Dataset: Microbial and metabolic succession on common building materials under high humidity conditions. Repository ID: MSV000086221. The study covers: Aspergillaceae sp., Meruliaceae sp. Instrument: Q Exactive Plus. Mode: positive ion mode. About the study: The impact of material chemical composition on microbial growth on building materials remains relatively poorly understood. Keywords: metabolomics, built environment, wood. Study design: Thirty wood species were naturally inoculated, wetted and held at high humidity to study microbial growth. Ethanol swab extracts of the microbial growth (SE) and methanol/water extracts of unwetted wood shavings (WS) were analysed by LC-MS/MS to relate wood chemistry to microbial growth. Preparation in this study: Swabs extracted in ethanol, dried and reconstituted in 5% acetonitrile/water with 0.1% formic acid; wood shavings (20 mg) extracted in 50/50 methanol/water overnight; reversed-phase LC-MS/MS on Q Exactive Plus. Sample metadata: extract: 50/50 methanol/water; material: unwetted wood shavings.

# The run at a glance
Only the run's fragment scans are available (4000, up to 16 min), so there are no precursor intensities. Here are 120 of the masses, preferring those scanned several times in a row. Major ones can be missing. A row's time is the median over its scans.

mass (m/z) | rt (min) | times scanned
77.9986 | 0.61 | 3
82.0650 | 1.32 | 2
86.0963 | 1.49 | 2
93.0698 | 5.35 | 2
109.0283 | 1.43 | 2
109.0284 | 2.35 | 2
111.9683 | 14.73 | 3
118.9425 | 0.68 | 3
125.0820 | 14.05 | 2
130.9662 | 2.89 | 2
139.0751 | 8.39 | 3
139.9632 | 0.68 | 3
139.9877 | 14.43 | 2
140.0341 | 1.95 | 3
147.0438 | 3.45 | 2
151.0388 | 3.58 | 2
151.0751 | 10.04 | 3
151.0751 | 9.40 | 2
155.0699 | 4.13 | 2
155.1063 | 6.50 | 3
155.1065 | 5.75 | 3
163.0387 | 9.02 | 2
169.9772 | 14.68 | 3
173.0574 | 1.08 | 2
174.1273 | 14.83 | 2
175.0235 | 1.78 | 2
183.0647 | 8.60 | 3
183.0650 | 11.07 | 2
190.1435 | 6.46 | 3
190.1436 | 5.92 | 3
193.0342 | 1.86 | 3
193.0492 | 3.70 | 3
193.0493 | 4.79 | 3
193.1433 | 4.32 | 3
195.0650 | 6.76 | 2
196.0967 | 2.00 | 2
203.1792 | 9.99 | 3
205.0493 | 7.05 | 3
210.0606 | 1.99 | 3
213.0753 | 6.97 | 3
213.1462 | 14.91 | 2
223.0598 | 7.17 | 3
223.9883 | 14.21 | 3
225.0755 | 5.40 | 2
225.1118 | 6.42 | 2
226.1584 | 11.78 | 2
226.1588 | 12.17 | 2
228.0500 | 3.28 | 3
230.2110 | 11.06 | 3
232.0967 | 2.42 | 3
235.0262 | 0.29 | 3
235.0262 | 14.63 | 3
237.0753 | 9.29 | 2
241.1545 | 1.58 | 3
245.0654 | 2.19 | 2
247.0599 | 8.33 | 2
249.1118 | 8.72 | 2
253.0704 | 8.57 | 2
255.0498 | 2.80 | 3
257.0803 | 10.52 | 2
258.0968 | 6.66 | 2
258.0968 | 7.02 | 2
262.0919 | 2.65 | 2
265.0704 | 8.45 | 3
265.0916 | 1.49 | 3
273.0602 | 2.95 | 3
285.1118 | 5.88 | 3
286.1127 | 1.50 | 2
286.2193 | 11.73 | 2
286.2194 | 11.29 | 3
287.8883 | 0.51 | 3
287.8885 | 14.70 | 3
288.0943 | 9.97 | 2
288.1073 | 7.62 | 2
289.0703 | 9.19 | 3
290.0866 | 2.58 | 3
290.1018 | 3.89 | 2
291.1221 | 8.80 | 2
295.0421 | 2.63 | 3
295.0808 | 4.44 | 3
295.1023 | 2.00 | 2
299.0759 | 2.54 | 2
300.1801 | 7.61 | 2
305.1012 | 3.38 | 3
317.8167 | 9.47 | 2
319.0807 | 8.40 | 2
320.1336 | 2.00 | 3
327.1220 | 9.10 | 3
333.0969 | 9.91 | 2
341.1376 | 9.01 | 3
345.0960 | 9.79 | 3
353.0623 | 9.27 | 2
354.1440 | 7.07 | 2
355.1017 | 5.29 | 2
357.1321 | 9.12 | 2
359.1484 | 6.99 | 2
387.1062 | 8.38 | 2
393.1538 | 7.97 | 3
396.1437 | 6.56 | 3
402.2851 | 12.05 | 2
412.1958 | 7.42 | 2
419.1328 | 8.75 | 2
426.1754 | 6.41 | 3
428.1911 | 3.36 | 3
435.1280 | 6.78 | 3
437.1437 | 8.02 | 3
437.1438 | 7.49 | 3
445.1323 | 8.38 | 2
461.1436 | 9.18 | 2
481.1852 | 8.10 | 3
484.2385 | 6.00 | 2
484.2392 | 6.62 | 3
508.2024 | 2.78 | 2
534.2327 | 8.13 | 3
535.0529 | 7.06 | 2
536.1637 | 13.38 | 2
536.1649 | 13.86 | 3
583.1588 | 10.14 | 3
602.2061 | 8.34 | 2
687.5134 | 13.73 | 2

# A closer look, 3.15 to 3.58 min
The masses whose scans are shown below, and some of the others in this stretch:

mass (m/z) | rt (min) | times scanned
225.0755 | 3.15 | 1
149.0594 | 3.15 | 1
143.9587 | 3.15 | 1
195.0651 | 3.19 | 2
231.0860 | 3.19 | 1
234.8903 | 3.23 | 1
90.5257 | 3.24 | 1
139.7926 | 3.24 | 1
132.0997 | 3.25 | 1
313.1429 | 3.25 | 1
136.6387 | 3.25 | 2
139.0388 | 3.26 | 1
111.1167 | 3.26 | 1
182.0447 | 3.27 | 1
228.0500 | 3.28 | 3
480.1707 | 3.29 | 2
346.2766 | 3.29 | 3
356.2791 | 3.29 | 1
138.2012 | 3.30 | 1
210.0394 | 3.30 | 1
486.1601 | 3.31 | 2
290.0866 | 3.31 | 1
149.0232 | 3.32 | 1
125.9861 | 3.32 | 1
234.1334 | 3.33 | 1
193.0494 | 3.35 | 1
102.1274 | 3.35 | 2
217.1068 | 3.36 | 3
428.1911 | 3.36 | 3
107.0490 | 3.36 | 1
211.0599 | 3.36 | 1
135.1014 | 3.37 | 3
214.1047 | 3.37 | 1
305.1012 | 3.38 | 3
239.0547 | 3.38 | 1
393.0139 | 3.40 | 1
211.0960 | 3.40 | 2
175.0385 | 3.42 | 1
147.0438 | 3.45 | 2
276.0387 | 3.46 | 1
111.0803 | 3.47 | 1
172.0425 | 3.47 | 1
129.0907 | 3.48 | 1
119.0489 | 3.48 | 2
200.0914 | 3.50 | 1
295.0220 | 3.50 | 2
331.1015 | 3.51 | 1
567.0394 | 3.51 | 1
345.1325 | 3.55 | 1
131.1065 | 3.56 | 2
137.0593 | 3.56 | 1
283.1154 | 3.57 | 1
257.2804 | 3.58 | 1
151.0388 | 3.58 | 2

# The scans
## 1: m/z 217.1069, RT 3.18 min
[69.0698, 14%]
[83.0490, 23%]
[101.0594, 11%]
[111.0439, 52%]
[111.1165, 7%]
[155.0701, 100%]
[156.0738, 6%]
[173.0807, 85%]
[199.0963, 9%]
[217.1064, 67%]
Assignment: The ion is C10H17O5+.
Peak assignments:
69.0698 = C5H9+
83.0490 = C5H7O+
101.0594 = C5H9O2+
111.0439 = C6H7O2+
111.1165 = C8H15+
155.0701 = C8H11O3+ loss of C2H6O2
173.0807 = C8H13O4+ loss of C2H4O
199.0963 = C10H15O4+ loss of H2O
217.1064 = C10H17O5+ precursor

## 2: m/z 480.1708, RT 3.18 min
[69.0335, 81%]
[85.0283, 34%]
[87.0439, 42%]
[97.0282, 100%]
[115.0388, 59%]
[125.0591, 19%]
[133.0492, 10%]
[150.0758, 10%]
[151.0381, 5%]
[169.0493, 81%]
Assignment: Likely formula C19H26O13 ([M+NH4]+, ion C19H30NO13+). Class: Tannins.
Possible structures for C19H26O13 [M+NH4]+ (probability):
5% COc1cc(C(=O)OC2OC(CO)C(O)C(O)C2OC2OCC(O)(CO)C2O)ccc1O
4% COc1cc(C(=O)O)ccc1OC1OC(COC2OCC(O)(CO)C2O)C(O)C(O)C1O (in silico)
3% COc1cc(C(=O)O)ccc1OC1OC(CO)C(O)C(O)C1OC1OCC(O)(CO)C1O (in silico)
88% not listed
Peak assignments:
69.0335 = C4H5O+
85.0283 = C4H5O2+
87.0439 = C4H7O2+
97.0282 = C5H5O2+
115.0388 = C5H7O3+
125.0591 = C7H9O2+
133.0492 = C5H9O4+
150.0758 = C5H12NO4+
151.0381 = C8H7O3+
169.0493 = C8H9O4+

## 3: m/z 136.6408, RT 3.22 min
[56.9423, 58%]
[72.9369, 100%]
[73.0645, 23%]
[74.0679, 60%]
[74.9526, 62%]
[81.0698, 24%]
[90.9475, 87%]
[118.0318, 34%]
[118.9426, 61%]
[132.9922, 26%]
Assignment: No confident match or formula.

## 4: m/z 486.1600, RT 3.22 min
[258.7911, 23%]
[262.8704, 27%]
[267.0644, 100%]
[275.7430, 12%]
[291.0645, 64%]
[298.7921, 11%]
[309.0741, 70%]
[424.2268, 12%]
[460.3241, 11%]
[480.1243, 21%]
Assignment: Best ion formula, uncertain: C21H28NO12+.
Peak assignments:
267.0644 = C16H11O4+
291.0645 = C18H11O4+
309.0741 = C18H13O5+

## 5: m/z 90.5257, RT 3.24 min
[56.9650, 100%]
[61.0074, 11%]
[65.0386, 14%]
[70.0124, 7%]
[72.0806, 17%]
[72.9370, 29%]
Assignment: No confident match or formula.

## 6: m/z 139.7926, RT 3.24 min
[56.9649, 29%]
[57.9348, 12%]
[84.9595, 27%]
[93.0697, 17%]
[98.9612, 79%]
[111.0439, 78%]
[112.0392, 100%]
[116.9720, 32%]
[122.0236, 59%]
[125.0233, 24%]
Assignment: No annotation.

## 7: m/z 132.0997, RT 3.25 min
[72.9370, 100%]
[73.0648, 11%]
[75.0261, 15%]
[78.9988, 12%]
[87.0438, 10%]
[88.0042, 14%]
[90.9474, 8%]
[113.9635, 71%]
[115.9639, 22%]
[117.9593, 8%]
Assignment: Small ions: 87.0438 C4H7O2+.

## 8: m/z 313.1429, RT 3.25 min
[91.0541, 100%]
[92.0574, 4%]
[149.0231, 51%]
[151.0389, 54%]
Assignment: The ion is C19H21O4+. Class: Benzene and substituted derivatives.
Peak assignments:
91.0541 = C7H7+
149.0231 = C8H5O3+
151.0389 = C8H7O3+

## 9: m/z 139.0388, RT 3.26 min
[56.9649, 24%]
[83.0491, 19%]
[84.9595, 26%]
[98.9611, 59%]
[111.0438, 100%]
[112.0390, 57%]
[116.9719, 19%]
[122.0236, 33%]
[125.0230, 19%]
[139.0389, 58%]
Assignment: Likely formula C7H6O3 ([M+H]+, ion C7H7O3+).

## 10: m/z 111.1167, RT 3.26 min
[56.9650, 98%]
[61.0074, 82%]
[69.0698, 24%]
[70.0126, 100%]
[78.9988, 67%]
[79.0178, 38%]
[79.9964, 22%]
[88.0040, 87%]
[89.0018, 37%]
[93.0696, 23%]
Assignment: Best ion formula, uncertain: C8H15+. May be an in-source fragment. Some main peaks are unassigned, so the spectrum may be mixed.

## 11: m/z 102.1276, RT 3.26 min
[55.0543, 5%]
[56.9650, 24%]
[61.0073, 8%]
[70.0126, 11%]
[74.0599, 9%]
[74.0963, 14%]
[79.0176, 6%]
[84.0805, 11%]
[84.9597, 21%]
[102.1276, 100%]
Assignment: The ion is C6H16N+.

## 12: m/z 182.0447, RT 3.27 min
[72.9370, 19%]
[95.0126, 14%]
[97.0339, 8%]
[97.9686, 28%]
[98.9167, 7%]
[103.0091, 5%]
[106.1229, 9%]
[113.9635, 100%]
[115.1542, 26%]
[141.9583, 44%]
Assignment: Best ion formula, uncertain: C8H8NO4+. May be an in-source fragment. Some main peaks are unassigned, so the spectrum may be mixed.

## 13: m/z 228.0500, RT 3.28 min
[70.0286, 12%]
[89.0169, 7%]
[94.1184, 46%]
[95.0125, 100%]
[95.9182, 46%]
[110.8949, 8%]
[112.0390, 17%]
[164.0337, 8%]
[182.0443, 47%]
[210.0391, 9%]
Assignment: Likely formula C9H9NO6 ([M+H]+, ion C9H10NO6+). Class: Carboxylic acids and derivatives. This scan alone may not settle the call.
Possible structures for C9H9NO6 [M+H]+ (probability):
16% 2-(furan-2-carbonylamino)butanedioic acid, O=C(O)CC(NC(=O)c1ccco1)C(=O)O (in silico)
84% not listed
Peak assignments:
70.0286 = C3H4NO+
95.0125 = C5H3O2+
112.0390 = C5H6NO2+
164.0337 = C8H6NO3+ loss of CH2O2 + H2O
182.0443 = C8H8NO4+ loss of CH2O2
210.0391 = C9H8NO5+ loss of H2O

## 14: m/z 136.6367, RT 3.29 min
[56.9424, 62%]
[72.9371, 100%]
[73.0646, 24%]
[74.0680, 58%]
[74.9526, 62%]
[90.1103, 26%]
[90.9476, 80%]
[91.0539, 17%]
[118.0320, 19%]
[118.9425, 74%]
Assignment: No annotation.

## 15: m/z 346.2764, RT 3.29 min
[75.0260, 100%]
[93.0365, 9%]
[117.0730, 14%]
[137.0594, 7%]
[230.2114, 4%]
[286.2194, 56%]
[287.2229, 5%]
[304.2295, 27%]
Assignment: Losses from the precursor: C3H6 to 304.2295. Candidate ion formulas, none certain: C19H40NO2S+, score 0.48.

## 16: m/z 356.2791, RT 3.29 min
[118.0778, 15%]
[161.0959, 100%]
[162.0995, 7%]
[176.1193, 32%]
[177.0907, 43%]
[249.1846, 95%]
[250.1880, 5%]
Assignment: [M+NH4]+ of C20H34O4; best candidate, uncertain: 1,4-bis(2-tert-butylperoxypropan-2-yl)benzene, CC(C)(C)OOC(C)(C)c1ccc(C(C)(C)OOC(C)(C)C)cc1.
Possible structures for C20H34O4 [M+NH4]+ (probability):
57% 1,4-bis(2-tert-butylperoxypropan-2-yl)benzene, CC(C)(C)OOC(C)(C)c1ccc(C(C)(C)OOC(C)(C)C)cc1
43% not listed
Peak assignments:
118.0778 = C9H10+•
161.0959 = C11H13O+
176.1193 = C12H16O+•
177.0907 = C11H13O2+

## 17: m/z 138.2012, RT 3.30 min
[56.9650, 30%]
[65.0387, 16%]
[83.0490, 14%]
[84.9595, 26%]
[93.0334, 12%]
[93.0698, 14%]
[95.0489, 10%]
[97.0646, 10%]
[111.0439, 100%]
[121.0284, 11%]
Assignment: Not annotated.

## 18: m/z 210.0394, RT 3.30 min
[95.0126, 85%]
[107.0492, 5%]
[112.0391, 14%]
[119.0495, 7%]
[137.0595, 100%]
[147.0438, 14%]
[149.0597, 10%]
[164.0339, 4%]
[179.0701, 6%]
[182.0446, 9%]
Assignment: Elutes with scan 13, and together they fit one molecule, C9H9NO6, as [M+H]+ there and [M+H-H2O]+ here. That would make the ion C9H8NO5+.

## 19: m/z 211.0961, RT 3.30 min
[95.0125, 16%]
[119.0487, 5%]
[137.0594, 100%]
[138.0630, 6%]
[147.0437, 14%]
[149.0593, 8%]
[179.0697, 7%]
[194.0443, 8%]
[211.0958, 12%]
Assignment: The ion is C11H15O4+.
Peak assignments:
95.0125 = C5H3O2+
119.0487 = C8H7O+ loss of C3H8O3
137.0594 = C8H9O2+ loss of C3H6O2
147.0437 = C9H7O2+
149.0593 = C9H9O2+ loss of C2H6O2
179.0697 = C10H11O3+ loss of CH4O
211.0958 = C11H15O4+ precursor

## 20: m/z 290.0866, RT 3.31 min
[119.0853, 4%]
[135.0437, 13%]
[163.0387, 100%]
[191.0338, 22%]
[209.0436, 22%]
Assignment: The ion is C11H16NO8+.
Peak assignments:
119.0853 = C9H11+
135.0437 = C8H7O2+
163.0387 = C9H7O3+
191.0338 = C10H7O4+
209.0436 = C10H9O5+

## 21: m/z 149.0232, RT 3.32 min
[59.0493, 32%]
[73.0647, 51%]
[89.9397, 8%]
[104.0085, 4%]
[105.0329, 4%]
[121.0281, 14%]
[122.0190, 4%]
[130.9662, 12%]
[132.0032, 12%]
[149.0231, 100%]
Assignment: Best ion formula, uncertain: C8H5O3+. May be an in-source fragment.

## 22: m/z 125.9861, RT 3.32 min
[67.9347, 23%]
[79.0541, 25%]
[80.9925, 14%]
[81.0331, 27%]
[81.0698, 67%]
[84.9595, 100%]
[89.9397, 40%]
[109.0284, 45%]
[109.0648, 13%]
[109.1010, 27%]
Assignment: Not annotated.

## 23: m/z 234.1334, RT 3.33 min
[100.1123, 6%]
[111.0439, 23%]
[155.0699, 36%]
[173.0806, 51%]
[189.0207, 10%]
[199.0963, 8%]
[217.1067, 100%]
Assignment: The ion is C10H20NO5+.
Peak assignments:
111.0439 = C6H7O2+
155.0699 = C8H11O3+
173.0806 = C8H13O4+ loss of C2H7NO
199.0963 = C10H15O4+ loss of H2O + NH3
217.1067 = C10H17O5+ loss of NH3

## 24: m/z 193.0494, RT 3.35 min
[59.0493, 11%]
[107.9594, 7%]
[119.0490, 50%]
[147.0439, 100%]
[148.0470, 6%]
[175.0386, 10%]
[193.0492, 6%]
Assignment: The ion is C10H9O4+. May be an in-source fragment.
Peak assignments:
119.0490 = C8H7O+ loss of C2H2O3
147.0439 = C9H7O2+ loss of CH2O2
175.0386 = C10H7O3+ loss of H2O
193.0492 = C10H9O4+ precursor

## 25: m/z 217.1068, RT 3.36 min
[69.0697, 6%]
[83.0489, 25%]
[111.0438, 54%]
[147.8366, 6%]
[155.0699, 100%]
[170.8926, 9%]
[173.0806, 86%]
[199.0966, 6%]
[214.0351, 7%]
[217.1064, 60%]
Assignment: The ion is C10H17O5+. This scan alone may not settle the call.
Peak assignments:
69.0697 = C5H9+
83.0489 = C5H7O+
111.0438 = C6H7O2+
155.0699 = C8H11O3+ loss of C2H6O2
173.0806 = C8H13O4+ loss of C2H4O
199.0966 = C10H15O4+ loss of H2O
217.1064 = C10H17O5+ precursor

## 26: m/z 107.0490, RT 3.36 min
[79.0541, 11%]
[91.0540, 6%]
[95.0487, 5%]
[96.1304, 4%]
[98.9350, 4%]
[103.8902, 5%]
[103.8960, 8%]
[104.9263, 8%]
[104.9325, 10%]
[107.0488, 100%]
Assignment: The ion is C7H7O+.

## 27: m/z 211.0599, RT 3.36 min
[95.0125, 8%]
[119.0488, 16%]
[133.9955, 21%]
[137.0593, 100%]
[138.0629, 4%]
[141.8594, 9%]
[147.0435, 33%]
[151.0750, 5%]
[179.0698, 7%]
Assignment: The ion is C10H11O5+.
Peak assignments:
95.0125 = C5H3O2+
119.0488 = C8H7O+ loss of C2H4O4
137.0593 = C8H9O2+ loss of C2H2O3
147.0435 = C9H7O2+ loss of CH2O2 + H2O

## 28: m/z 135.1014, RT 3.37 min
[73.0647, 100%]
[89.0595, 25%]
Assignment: Likely 2-(2-Ethoxyethoxy)ethanol, CCOCCOCCO (C6H14O3, [M+H]+). Class: Organooxygen compounds.
Possible structures for C6H14O3 [M+H]+ (probability):
80% 2-(2-Ethoxyethoxy)ethanol, CCOCCOCCO
20% not listed
Peak assignments:
73.0647 = C4H9O+ (*CCOCC)
89.0595 = C4H9O2+ loss of C2H6O

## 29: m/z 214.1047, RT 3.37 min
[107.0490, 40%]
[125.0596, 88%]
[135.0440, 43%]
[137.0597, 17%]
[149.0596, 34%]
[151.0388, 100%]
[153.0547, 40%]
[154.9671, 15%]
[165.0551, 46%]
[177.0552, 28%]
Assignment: Unknown.

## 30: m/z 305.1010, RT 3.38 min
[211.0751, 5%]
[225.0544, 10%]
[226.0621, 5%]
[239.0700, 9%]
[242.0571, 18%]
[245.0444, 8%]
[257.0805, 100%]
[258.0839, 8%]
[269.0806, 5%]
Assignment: Likely formula C16H16O6 ([M+H]+, ion C16H17O6+).
Peak assignments:
211.0751 = C14H11O2+ loss of C2H6O4
225.0544 = C14H9O3+
239.0700 = C15H11O3+
242.0571 = C14H10O4+•
245.0444 = C13H9O5+ loss of C3H8O
257.0805 = C15H13O4+ loss of CH4O2
269.0806 = C16H13O4+ loss of 2 H2O

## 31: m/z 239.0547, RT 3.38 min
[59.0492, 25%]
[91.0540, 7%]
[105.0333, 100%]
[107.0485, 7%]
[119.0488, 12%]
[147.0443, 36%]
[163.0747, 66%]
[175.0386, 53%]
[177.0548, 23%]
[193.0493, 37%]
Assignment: Likely formula C11H10O6 ([M+H]+, ion C11H11O6+).
Possible structures for C11H10O6 [M+H]+ (probability):
30% 2-benzoyl-2-hydroxybutanedioic acid, O=C(O)CC(O)(C(=O)O)C(=O)c1ccccc1
3% 2-hydroxy-4-oxo-2-phenylpentanedioic acid, O=C(O)C(=O)CC(O)(C(=O)O)c1ccccc1
67% not listed
Peak assignments:
59.0492 = C3H7O+
91.0540 = C7H7+
105.0333 = C7H5O+
107.0485 = C7H7O+
119.0488 = C8H7O+
147.0443 = C9H7O2+ loss of C2H4O4
175.0386 = C10H7O3+ loss of CH2O2 + H2O
177.0548 = C10H9O3+ loss of CH2O3
193.0493 = C10H9O4+ loss of CH2O2

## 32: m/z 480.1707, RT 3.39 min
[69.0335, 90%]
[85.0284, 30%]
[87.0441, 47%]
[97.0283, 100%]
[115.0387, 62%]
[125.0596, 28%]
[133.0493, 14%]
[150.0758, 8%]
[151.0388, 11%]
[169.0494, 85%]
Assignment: Likely formula C19H26O13 ([M+NH4]+, ion C19H30NO13+). Class: Tannins.
Possible structures for C19H26O13 [M+NH4]+ (probability):
5% COc1cc(C(=O)OC2OC(CO)C(O)C(O)C2OC2OCC(O)(CO)C2O)ccc1O
4% COc1cc(C(=O)O)ccc1OC1OC(COC2OCC(O)(CO)C2O)C(O)C(O)C1O (in silico)
3% COc1cc(C(=O)O)ccc1OC1OC(CO)C(O)C(O)C1OC1OCC(O)(CO)C1O (in silico)
88% not listed
Peak assignments:
69.0335 = C4H5O+
85.0284 = C4H5O2+
87.0441 = C4H7O2+
97.0283 = C5H5O2+
115.0387 = C5H7O3+
125.0596 = C7H9O2+
133.0493 = C5H9O4+
150.0758 = C5H12NO4+
151.0388 = C8H7O3+
169.0494 = C8H9O4+

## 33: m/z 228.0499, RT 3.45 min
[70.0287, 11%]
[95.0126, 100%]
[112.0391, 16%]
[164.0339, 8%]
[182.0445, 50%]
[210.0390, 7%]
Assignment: Likely formula C9H9NO6 ([M+H]+, ion C9H10NO6+). Class: Carboxylic acids and derivatives.
Possible structures for C9H9NO6 [M+H]+ (probability):
18% 2-(furan-2-carbonylamino)butanedioic acid, O=C(O)CC(NC(=O)c1ccco1)C(=O)O (in silico)
82% not listed
Peak assignments:
70.0287 = C3H4NO+
95.0126 = C5H3O2+
112.0391 = C5H6NO2+
164.0339 = C8H6NO3+ loss of CH2O2 + H2O
182.0445 = C8H8NO4+ loss of CH2O2
210.0390 = C9H8NO5+ loss of H2O

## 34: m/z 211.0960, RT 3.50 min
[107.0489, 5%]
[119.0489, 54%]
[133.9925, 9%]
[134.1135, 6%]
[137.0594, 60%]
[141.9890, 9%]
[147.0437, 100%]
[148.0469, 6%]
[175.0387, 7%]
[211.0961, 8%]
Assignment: Likely formula C11H14O4 ([M+H]+, ion C11H15O4+).
Peak assignments:
107.0489 = C7H7O+
119.0489 = C8H7O+ loss of C3H8O3
137.0594 = C8H9O2+ loss of C3H6O2
147.0437 = C9H7O2+
211.0961 = C11H15O4+ precursor

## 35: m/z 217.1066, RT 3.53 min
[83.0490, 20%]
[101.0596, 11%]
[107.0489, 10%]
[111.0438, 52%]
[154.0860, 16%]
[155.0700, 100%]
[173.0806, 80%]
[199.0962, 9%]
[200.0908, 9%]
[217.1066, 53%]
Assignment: The ion is C10H17O5+.
Peak assignments:
83.0490 = C5H7O+
101.0596 = C5H9O2+
107.0489 = C7H7O+
111.0438 = C6H7O2+
155.0700 = C8H11O3+ loss of C2H6O2
173.0806 = C8H13O4+ loss of C2H4O
199.0962 = C10H15O4+ loss of H2O
217.1066 = C10H17O5+ precursor

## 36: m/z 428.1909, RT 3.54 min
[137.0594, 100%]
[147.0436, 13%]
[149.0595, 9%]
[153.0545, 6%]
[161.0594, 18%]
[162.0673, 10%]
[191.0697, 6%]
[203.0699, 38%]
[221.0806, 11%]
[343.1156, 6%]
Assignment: Likely formula C20H26O9 ([M+NH4]+, ion C20H30NO9+).
Possible structures for C20H26O9 [M+NH4]+ (probability):
49% COc1cc(C(O)C(CO)Oc2ccc(C(O)C(O)CO)cc2OC)ccc1O
51% not listed
Peak assignments:
137.0594 = C8H9O2+
147.0436 = C9H7O2+
149.0595 = C9H9O2+
153.0545 = C8H9O3+
161.0594 = C10H9O2+
191.0697 = C11H11O3+
203.0699 = C12H11O3+
221.0806 = C12H13O4+
343.1156 = C19H19O6+

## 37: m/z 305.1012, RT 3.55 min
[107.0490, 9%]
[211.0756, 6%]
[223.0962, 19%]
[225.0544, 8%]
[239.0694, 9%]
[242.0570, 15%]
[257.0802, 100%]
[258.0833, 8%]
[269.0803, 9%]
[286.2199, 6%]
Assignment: Likely formula C16H16O6 ([M+H]+, ion C16H17O6+).
Peak assignments:
107.0490 = C7H7O+
211.0756 = C14H11O2+ loss of C2H6O4
223.0962 = C12H15O4+ loss of C4H2O2
225.0544 = C14H9O3+
239.0694 = C15H11O3+
242.0570 = C14H10O4+•
257.0802 = C15H13O4+ loss of CH4O2
269.0803 = C16H13O4+ loss of 2 H2O

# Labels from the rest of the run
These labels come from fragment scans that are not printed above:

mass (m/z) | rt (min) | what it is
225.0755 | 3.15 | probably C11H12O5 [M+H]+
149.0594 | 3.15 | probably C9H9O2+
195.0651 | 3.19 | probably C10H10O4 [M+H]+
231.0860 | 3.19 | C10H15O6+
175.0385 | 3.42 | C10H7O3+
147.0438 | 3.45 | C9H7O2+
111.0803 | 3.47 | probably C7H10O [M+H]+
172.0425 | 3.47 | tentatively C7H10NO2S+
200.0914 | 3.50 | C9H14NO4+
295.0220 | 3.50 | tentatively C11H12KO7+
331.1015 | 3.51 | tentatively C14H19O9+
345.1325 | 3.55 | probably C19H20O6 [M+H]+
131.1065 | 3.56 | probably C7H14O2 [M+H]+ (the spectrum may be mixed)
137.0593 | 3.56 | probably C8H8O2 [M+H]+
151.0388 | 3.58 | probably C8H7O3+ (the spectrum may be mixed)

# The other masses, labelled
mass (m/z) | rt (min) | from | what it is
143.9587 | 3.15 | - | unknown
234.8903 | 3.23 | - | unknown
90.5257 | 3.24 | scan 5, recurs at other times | unknown (perhaps background, or a peak's tail)
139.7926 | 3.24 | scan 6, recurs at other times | unknown (perhaps background, or a peak's tail)
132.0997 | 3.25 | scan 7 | unknown
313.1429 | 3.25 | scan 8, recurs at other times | C19H21O4+ (perhaps background, or a peak's tail)
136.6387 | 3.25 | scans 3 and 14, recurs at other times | unknown (perhaps background, or a peak's tail)
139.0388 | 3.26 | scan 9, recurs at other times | probably C7H6O3 [M+H]+ (perhaps background, or a peak's tail)
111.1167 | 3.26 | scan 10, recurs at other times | tentatively C8H15+ (the spectrum may be mixed) (perhaps background, or a peak's tail)
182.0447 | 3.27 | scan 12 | tentatively C8H8NO4+ (the spectrum may be mixed)
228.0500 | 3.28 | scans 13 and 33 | probably C9H9NO6 [M+H]+
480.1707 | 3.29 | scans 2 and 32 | probably C19H26O13 [M+NH4]+
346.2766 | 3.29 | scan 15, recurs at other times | unknown (perhaps background, or a peak's tail)
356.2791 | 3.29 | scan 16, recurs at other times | tentatively 1,4-bis(2-tert-butylperoxypropan-2-yl)benzene, C20H34O4 [M+NH4]+, usually a lab contaminant (perhaps background, or a peak's tail)
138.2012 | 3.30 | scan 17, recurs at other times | unknown (perhaps background, or a peak's tail)
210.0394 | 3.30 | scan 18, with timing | probably [M+H-H2O]+ of the molecule that gives 228.0500 (C9H9NO6)
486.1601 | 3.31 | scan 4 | tentatively C21H28NO12+
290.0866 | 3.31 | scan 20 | C11H16NO8+
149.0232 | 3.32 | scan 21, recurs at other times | tentatively C8H5O3+ (perhaps background, or a peak's tail)
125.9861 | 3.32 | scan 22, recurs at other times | unknown (perhaps background, or a peak's tail)
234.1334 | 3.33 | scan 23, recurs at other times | C10H20NO5+ (perhaps background, or a peak's tail)
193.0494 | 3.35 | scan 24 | C10H9O4+
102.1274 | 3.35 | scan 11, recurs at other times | probably C6H16N+ (perhaps background, or a peak's tail)
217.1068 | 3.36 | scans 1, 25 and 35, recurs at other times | C10H17O5+ (perhaps background, or a peak's tail)
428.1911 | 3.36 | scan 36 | probably C20H26O9 [M+NH4]+
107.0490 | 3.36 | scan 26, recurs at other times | probably C7H7O+ (perhaps background, or a peak's tail)
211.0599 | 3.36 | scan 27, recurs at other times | C10H11O5+ (perhaps background, or a peak's tail)
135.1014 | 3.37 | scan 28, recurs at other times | likely 2-(2-Ethoxyethoxy)ethanol, C6H14O3 [M+H]+, usually a lab contaminant (perhaps background, or a peak's tail)
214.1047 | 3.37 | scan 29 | unknown
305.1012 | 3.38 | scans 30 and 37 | probably C16H16O6 [M+H]+
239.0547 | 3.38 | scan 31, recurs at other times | probably C11H10O6 [M+H]+ (perhaps background, or a peak's tail)
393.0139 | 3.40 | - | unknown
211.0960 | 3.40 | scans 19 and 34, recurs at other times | probably C11H14O4 [M+H]+ (perhaps background, or a peak's tail)
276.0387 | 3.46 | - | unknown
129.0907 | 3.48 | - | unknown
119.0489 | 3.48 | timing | probably [M+H-H2O]+ of the molecule that gives 137.0593 (C8H8O2)
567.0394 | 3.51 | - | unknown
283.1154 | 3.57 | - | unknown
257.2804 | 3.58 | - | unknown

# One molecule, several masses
- At 3.28 min, 2 masses probably come from one molecule, C9H9NO6: 228.0500 [M+H]+ and 210.0394 [M+H-H2O]+.
- At 3.56 min, 2 masses probably come from one molecule, C8H8O2: 137.0593 [M+H]+ and 119.0489 [M+H-H2O]+.